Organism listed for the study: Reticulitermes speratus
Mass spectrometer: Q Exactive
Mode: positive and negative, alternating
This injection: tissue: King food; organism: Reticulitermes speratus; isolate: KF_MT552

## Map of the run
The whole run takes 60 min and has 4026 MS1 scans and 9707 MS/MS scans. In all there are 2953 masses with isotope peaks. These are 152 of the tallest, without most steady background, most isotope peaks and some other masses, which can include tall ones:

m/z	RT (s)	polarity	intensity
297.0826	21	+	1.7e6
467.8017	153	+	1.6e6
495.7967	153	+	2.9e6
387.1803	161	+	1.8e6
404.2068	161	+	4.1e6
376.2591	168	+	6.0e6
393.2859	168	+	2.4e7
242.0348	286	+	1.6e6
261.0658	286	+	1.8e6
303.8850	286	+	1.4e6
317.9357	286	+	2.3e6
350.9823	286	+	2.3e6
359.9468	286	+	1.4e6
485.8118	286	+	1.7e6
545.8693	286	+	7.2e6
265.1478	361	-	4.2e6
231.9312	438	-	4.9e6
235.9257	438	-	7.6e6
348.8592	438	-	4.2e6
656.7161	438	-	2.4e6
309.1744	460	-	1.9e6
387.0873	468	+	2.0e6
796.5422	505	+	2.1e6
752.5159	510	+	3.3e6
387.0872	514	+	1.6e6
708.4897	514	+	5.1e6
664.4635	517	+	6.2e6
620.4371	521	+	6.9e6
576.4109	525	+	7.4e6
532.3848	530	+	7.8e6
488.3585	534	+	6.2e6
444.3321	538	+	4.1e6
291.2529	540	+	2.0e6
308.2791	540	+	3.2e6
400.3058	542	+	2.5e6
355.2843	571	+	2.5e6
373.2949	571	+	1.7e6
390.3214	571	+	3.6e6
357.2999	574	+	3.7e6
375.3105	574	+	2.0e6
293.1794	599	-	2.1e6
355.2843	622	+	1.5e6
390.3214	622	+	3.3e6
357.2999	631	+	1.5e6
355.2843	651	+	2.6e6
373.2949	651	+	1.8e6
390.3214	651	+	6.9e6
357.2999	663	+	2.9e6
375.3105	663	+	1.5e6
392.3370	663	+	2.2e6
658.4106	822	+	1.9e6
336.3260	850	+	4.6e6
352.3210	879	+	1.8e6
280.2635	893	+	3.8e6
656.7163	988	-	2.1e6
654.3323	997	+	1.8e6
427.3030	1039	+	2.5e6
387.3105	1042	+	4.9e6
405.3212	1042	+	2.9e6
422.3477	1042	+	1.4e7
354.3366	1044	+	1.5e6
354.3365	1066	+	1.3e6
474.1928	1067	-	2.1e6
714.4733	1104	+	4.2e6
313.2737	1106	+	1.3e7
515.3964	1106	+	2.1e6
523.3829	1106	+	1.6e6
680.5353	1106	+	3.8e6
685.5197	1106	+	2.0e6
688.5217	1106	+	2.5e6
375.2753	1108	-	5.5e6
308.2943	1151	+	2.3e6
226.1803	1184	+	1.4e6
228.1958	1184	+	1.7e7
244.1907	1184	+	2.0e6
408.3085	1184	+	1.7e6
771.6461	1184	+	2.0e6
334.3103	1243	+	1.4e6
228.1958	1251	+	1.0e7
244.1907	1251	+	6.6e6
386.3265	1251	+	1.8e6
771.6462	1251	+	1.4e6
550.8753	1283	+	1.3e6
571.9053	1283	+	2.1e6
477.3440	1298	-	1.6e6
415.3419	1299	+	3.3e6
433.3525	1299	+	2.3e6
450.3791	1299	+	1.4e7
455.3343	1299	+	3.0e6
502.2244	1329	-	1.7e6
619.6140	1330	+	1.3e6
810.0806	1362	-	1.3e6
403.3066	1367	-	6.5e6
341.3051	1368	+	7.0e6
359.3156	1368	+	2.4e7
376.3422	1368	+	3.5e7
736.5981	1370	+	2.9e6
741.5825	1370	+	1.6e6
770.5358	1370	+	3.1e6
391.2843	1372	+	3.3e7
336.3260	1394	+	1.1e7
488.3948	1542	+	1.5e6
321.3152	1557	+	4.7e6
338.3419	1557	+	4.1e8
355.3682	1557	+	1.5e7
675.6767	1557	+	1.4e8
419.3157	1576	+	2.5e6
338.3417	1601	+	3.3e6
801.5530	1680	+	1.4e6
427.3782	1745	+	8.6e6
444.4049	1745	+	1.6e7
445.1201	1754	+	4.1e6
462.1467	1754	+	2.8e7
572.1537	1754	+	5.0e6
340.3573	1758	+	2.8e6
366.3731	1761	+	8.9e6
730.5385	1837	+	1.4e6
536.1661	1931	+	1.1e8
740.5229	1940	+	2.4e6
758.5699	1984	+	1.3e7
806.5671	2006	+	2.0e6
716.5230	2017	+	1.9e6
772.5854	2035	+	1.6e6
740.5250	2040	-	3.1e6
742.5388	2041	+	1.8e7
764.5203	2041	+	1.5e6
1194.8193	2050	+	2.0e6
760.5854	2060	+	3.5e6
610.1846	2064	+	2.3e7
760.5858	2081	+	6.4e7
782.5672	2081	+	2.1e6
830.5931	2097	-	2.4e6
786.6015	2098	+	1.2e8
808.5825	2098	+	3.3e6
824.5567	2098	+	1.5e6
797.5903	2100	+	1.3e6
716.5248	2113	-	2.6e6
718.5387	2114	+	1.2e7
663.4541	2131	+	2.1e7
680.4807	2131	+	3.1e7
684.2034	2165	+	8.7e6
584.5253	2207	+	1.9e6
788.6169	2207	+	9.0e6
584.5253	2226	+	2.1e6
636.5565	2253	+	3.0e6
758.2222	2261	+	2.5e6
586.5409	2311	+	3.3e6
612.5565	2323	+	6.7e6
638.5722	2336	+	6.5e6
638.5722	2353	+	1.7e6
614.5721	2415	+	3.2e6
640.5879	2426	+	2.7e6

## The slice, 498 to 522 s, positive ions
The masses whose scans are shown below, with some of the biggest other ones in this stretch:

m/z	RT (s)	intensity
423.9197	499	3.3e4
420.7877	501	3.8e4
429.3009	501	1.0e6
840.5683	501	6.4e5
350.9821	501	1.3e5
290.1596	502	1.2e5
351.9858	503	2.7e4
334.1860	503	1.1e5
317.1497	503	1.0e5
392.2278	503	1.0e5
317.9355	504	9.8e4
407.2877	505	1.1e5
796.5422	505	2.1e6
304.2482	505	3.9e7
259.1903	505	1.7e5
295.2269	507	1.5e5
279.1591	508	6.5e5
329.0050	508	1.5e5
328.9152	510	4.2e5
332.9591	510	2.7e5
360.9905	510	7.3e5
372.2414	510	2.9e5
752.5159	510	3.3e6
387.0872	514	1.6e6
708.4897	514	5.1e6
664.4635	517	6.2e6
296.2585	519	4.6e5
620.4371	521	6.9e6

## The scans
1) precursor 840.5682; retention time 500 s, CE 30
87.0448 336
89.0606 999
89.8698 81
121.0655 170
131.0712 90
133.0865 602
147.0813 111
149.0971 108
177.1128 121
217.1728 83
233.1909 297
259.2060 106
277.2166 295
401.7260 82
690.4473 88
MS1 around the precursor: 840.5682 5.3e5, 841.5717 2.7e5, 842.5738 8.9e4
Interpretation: C42H82NO15+; most likely C42H78O15 as [M+NH4]+. No structure assigned. Estimated probability 0.71.
Assigned peaks:
277.2166: C18H29O2+
259.2060: C18H27O+
233.1909: C16H25O+
177.1128: C8H17O4+
149.0971: C10H13O+
147.0813: C10H11O+
133.0865: C6H13O3+
131.0712: C6H11O3+
121.0655: C8H9O+
89.0606: C4H9O2+
87.0448: C4H7O2+

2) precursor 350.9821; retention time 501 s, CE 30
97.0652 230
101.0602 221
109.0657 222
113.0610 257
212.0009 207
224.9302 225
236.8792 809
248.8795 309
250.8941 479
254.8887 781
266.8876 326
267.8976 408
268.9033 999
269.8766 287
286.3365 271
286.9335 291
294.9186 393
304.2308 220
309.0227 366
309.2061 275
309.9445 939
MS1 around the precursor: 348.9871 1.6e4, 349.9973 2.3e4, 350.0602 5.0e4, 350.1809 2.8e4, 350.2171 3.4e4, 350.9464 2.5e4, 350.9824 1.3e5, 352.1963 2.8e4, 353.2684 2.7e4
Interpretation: Likely inorganic or metal-containing ion. Estimated probability 0.80.

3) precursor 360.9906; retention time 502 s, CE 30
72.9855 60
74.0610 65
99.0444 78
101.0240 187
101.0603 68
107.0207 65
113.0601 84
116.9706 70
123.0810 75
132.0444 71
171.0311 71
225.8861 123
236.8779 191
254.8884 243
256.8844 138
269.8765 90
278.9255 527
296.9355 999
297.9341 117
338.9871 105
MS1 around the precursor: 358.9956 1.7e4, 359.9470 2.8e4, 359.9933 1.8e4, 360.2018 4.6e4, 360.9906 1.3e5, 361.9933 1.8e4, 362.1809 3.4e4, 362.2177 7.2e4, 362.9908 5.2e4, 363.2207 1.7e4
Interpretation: Likely inorganic or metal-containing ion. Estimated probability 0.80.

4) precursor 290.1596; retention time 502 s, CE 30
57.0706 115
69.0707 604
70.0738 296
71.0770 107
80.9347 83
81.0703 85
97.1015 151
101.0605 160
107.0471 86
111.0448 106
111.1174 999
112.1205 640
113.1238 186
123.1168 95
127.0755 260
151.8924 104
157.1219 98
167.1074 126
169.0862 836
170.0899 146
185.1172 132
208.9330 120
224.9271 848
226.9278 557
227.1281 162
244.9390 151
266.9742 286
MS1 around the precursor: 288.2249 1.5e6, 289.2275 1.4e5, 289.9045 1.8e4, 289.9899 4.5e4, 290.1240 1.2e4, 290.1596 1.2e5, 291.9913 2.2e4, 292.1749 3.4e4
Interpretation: Best ion formula, uncertain: C13H24NO6+. Estimated probability 0.64.
Assigned peaks:
227.1281: C12H19O4+
185.1172: C10H17O3+
169.0862: C9H13O3+
167.1074: C10H15O2+
157.1219: C9H17O2+
127.0755: C7H11O2+
123.1168: C9H15+
111.1174: C8H15+
111.0448: C6H7O2+
101.0605: C5H9O2+
97.1015: C7H13+
81.0703: C6H9+
69.0707: C5H9+
57.0706: C4H9+

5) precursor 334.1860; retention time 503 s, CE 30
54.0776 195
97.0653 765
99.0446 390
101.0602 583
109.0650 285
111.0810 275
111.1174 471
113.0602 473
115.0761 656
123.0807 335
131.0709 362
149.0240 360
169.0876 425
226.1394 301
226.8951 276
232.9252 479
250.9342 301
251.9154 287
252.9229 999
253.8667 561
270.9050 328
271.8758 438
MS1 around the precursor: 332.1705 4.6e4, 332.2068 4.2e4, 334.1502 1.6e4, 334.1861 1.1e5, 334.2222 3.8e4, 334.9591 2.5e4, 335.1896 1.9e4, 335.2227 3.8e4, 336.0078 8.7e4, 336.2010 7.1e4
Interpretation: Best ion formula, uncertain: C15H28NO7+. This spectrum alone may not be enough to confirm it. Estimated probability 0.82.
Assigned peaks:
149.0240: C8H5O3+
131.0709: C6H11O3+
123.0807: C8H11O+
115.0761: C6H11O2+
113.0602: C6H9O2+
111.1174: C8H15+
111.0810: C7H11O+
109.0650: C7H9O+
101.0602: C5H9O2+
99.0446: C5H7O2+
97.0653: C6H9O+

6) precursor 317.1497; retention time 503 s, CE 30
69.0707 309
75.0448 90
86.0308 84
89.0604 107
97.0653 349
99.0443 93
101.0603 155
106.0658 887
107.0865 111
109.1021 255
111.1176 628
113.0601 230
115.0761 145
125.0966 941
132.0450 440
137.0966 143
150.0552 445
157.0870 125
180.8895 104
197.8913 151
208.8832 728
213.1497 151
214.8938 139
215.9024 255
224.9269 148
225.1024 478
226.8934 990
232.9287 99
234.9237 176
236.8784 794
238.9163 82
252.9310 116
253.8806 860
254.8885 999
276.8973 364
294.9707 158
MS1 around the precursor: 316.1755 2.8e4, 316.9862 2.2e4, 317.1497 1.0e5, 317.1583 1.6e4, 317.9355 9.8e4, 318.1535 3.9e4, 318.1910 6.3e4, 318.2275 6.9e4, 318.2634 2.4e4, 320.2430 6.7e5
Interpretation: Best ion formula, uncertain: C17H21N2O4+. This spectrum alone may not be enough to confirm it. Much of the strong signal is not assigned to this ion. The spectrum may be mixed.

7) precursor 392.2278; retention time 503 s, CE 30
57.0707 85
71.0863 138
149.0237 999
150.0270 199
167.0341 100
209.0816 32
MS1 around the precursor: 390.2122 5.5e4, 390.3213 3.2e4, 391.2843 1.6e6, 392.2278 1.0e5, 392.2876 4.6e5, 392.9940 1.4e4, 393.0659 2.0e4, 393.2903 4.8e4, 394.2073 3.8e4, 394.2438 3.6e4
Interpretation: Best ion formula, uncertain: C18H34NO8+. This spectrum alone may not be enough to confirm it. Estimated probability 0.73. The spectrum may be mixed.
Assigned peaks:
167.0341: C8H7O4+
149.0237: C8H5O3+
71.0863: C5H11+
57.0707: C4H9+

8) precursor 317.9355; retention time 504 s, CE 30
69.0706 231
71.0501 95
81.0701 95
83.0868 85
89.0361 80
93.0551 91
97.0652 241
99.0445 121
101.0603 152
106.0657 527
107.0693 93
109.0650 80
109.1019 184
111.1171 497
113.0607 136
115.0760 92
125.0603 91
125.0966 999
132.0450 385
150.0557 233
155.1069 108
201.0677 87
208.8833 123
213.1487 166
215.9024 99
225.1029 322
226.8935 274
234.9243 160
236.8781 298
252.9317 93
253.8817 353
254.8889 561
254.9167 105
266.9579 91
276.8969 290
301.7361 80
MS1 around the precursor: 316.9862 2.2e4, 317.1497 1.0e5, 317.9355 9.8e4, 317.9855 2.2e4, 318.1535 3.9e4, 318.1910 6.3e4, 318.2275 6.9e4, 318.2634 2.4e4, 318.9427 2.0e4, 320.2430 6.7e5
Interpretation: Not annotated. The spectrum may be mixed.

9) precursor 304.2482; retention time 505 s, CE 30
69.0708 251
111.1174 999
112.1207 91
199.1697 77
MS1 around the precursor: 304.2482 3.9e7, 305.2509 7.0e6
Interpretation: Likely 2,2,4-Trimethyl-1,3-pentadienol diisobutyrate, CC(C)C(=O)OCC(C)(C)C(OC(=O)C(C)C)C(C)C (C16H30O4, [M+NH4]+). Estimated probability 0.87. Likely class: Carboxylic acids and derivatives.
Assigned peaks:
199.1697: C12H23O2+
111.1174: C8H15+
69.0708: C5H9+
Structure candidates for C16H30O4 [M+NH4]+, most likely first:
87% 2,2,4-Trimethyl-1,3-pentadienol diisobutyrate, CC(C)C(=O)OCC(C)(C)C(OC(=O)C(C)C)C(C)C
4% (3-butanoyloxy-2,2,4-trimethylpentyl) butanoate, CCCC(=O)OCC(C)(C)C(OC(=O)CCC)C(C)C
9% none of these

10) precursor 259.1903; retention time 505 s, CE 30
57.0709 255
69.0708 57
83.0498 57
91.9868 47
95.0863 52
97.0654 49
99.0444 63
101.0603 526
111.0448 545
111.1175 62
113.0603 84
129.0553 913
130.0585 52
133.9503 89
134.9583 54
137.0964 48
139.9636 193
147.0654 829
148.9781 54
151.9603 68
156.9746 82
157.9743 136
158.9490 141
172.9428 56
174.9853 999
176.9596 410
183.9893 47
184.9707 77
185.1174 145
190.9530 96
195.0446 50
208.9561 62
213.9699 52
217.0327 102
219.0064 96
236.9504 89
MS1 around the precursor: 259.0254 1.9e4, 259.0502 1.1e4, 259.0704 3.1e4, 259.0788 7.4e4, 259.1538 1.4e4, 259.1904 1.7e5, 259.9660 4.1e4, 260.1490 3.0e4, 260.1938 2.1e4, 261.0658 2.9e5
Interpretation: C14H27O4+; most likely C14H26O4 as [M+H]+. No structure assigned. Estimated probability 0.93. Likely class: Fatty Acyls. A better scan would help confirm this. The spectrum may be mixed.
Assigned peaks:
185.1174: C10H17O3+
147.0654: C6H11O4+
137.0964: C9H13O+
129.0553: C6H9O3+
113.0603: C6H9O2+
111.1175: C8H15+
111.0448: C6H7O2+
101.0603: C5H9O2+
99.0444: C5H7O2+
97.0654: C6H9O+
95.0863: C7H11+
83.0498: C5H7O+
69.0708: C5H9+
57.0709: C4H9+
Structure candidates for C14H26O4 [M+H]+, most likely first:
44% Diisobutyl adipate, CC(C)COC(=O)CCCCC(=O)OCC(C)C
11% dibutyladipate, CCCCOC(=O)CCCCC(=O)OCCCC
45% none of these

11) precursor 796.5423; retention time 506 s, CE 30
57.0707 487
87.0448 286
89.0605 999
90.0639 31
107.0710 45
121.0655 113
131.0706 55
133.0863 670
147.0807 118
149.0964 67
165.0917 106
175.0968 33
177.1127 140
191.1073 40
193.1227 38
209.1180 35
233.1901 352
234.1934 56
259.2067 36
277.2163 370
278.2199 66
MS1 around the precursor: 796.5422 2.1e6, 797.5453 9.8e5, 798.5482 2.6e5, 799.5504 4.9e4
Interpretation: C40H78NO14+; most likely C40H74O14 as [M+NH4]+. No structure assigned. Estimated probability 0.97. Likely class: Benzene and substituted derivatives.
Assigned peaks:
277.2163: C18H29O2+
233.1901: C16H25O+
191.1073: C12H15O2+
177.1127: C8H17O4+
165.0917: C10H13O2+
149.0964: C10H13O+
147.0807: C10H11O+
133.0863: C6H13O3+
131.0706: C6H11O3+
121.0655: C8H9O+
107.0710: C4H11O3+
89.0605: C4H9O2+
87.0448: C4H7O2+
57.0707: C4H9+
Structure candidates for C40H74O14 [M+NH4]+, most likely first:
48% Triton X-100.13, CC(C)(C)CC(C)(C)c1ccc(OCCOCCOCCOCCOCCOCCOCCOCCOCCOCCOCCOCCOCCO)cc1
15% CCCCCCCCc1ccc(OCCOCCOCCOCCOCCOCCOCCOCCOCCOCCOCCOCCOCCO)cc1
37% none of these

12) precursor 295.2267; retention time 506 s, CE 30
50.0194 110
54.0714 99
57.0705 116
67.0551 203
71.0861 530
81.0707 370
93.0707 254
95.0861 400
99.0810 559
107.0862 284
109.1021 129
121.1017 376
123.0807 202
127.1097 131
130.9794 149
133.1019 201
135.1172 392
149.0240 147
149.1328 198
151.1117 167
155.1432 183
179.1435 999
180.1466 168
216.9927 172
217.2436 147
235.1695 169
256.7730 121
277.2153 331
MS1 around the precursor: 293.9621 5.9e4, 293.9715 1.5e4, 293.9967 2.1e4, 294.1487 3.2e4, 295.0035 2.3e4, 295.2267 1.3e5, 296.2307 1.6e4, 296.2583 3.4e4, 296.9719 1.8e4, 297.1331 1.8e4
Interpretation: Ion formula C18H31O3+; adduct and structure open. Estimated probability 1.00.
Assigned peaks:
235.1695: C15H23O2+
179.1435: C12H19O+
155.1432: C10H19O+
151.1117: C10H15O+
149.1328: C11H17+
135.1172: C10H15+
133.1019: C10H13+
123.0807: C8H11O+
121.1017: C9H13+
109.1021: C8H13+
107.0862: C8H11+
99.0810: C6H11O+
95.0861: C7H11+
93.0707: C7H9+
81.0707: C6H9+
71.0861: C5H11+
67.0551: C5H7+
57.0705: C4H9+

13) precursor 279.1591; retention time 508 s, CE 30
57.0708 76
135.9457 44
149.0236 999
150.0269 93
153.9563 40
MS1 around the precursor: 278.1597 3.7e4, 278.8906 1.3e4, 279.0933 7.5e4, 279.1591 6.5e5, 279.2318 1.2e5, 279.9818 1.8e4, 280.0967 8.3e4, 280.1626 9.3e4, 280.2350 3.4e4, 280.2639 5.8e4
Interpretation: C16H23O4+; most likely C16H22O4 as [M+H]+. No structure assigned. Estimated probability 0.98. Likely class: Benzene and substituted derivatives.
Assigned peaks:
149.0236: C8H5O3+
57.0708: C4H9+

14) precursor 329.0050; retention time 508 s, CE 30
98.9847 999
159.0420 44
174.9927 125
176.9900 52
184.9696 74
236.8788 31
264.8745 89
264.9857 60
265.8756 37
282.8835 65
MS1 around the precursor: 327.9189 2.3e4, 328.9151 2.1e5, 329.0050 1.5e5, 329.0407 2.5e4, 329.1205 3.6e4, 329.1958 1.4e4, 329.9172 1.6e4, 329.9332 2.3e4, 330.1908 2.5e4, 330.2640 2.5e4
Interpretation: Likely inorganic or metal-containing ion. A better scan would help confirm this. Estimated probability 0.78. The spectrum may be mixed.

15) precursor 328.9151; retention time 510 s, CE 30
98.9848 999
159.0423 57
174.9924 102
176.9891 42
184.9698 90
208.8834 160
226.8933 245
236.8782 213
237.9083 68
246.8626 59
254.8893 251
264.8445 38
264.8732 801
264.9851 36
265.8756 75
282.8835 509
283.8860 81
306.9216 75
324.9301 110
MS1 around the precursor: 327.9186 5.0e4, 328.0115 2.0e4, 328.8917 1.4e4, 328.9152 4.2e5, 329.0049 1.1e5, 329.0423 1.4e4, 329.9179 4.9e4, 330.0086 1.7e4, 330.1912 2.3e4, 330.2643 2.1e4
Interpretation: Likely inorganic or metal-containing ion. Estimated probability 0.80.

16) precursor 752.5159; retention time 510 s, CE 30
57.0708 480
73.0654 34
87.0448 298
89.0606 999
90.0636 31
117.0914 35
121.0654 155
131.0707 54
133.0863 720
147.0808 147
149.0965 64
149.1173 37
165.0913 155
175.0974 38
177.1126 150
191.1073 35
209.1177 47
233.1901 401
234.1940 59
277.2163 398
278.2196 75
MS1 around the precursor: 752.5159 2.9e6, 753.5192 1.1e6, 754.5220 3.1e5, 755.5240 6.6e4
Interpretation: Likely CC(C)(C)CC(C)(C)c1ccc(OCCOCCOCCOCCOCCOCCOCCOCCOCCOCCOCCOCCO)cc1 (C38H70O13, [M+NH4]+). Estimated probability 0.75. Likely class: Benzene and substituted derivatives.
Assigned peaks:
277.2163: C18H29O2+
233.1901: C16H25O+
209.1177: C12H17O3+
177.1126: C8H17O4+
165.0913: C10H13O2+
149.0965: C10H13O+
147.0808: C10H11O+
133.0863: C6H13O3+
131.0707: C6H11O3+
121.0654: C8H9O+
89.0606: C4H9O2+
87.0448: C4H7O2+
57.0708: C4H9+
Structure candidates for C38H70O13 [M+NH4]+, most likely first:
75% CC(C)(C)CC(C)(C)c1ccc(OCCOCCOCCOCCOCCOCCOCCOCCOCCOCCOCCOCCO)cc1
4% CCCCCCCCc1ccc(OCCOCCOCCOCCOCCOCCOCCOCCOCCOCCOCCOCCO)cc1
21% none of these

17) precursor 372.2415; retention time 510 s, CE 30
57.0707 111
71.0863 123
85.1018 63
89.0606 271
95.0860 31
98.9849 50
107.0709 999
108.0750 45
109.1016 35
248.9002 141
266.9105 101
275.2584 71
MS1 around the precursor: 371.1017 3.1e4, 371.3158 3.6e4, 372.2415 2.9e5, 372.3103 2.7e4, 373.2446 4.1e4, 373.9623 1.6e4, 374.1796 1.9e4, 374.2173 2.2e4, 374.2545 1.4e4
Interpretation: Tentatively 2-(2-dodecoxyethoxy)ethyl hydrogen sulfate, CCCCCCCCCCCCOCCOCCOS(=O)(=O)O or a related isomer (C16H34O6S, [M+NH4]+). Estimated probability 0.61. Likely class: Organic sulfuric acids and derivatives.
Assigned peaks:
275.2584: C16H35O3+
107.0709: C4H11O3+
89.0606: C4H9O2+
85.1018: C6H13+
71.0863: C5H11+
57.0707: C4H9+

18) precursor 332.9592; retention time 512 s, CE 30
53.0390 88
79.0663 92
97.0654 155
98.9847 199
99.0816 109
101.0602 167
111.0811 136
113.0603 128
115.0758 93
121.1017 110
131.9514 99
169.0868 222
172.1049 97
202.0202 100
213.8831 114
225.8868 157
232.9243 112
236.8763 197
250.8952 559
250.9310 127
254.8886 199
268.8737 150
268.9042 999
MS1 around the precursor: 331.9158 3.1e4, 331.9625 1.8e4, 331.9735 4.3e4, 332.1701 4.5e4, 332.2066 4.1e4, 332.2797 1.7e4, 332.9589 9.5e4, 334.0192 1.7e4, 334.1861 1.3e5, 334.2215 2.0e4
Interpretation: Likely inorganic or metal-containing ion. Estimated probability 0.80. The spectrum may be mixed.

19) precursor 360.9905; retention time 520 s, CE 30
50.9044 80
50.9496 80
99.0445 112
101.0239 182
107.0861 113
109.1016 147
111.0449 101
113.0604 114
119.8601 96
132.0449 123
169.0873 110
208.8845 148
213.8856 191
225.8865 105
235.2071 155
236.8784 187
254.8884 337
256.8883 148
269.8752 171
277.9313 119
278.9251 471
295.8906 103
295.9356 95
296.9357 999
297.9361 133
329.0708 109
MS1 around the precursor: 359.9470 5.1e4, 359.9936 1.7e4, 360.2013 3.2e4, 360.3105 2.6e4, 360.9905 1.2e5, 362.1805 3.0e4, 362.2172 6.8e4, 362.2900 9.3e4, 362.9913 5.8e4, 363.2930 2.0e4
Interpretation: Likely inorganic or metal-containing ion. Estimated probability 0.65.

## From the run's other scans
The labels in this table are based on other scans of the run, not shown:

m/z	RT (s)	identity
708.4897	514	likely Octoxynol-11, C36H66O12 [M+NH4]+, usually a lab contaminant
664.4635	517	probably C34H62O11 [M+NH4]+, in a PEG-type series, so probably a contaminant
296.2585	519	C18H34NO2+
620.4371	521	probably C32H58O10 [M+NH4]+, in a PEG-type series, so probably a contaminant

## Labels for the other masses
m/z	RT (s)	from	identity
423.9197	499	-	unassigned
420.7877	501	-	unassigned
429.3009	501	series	probably an ethoxylated polymer, in a series 44.026 Da apart in neutral mass
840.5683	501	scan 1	probably C42H78O15 [M+NH4]+, in a PEG-type series, so probably a contaminant
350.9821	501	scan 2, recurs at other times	probably an inorganic or metal-containing ion (perhaps background, or a peak's tail)
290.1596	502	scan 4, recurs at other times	tentatively C13H24NO6+ (perhaps background, or a peak's tail)
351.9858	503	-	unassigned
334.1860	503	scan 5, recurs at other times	tentatively C15H28NO7+ (perhaps background, or a peak's tail)
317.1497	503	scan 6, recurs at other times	tentatively C17H21N2O4+ (the spectrum may be mixed) (perhaps background, or a peak's tail)
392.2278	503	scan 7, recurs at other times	tentatively C18H34NO8+ (the spectrum may be mixed) (perhaps background, or a peak's tail)
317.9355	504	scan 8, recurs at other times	unassigned (perhaps background, or a peak's tail)
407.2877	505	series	probably an ethoxylated polymer, in a series 44.026 Da apart in neutral mass
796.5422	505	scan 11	probably C40H74O14 [M+NH4]+, in a PEG-type series, so probably a contaminant
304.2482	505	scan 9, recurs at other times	likely 2,2,4-Trimethyl-1,3-pentadienol diisobutyrate, C16H30O4 [M+NH4]+, usually a lab contaminant (perhaps background, or a peak's tail)
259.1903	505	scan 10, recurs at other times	probably C14H26O4 [M+H]+ (the spectrum may be mixed) (perhaps background, or a peak's tail)
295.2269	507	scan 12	C18H31O3+
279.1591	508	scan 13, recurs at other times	probably C16H22O4 [M+H]+ (perhaps background, or a peak's tail)
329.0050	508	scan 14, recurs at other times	probably an inorganic or metal-containing ion (perhaps background, or a peak's tail)
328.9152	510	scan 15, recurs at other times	probably an inorganic or metal-containing ion (perhaps background, or a peak's tail)
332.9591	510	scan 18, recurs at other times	probably an inorganic or metal-containing ion (perhaps background, or a peak's tail)
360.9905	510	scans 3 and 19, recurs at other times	probably an inorganic or metal-containing ion (perhaps background, or a peak's tail)
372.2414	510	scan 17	tentatively 2-(2-dodecoxyethoxy)ethyl hydrogen sulfate or an isomer, C16H34O6S [M+NH4]+, usually a lab contaminant
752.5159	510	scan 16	likely CC(C)(C)CC(C)(C)c1ccc(OCCOCCOCCOCCOCCOCCOCCOCCOCCOCCOCCOCCO)cc1, C38H70O13 [M+NH4]+, usually a lab contaminant
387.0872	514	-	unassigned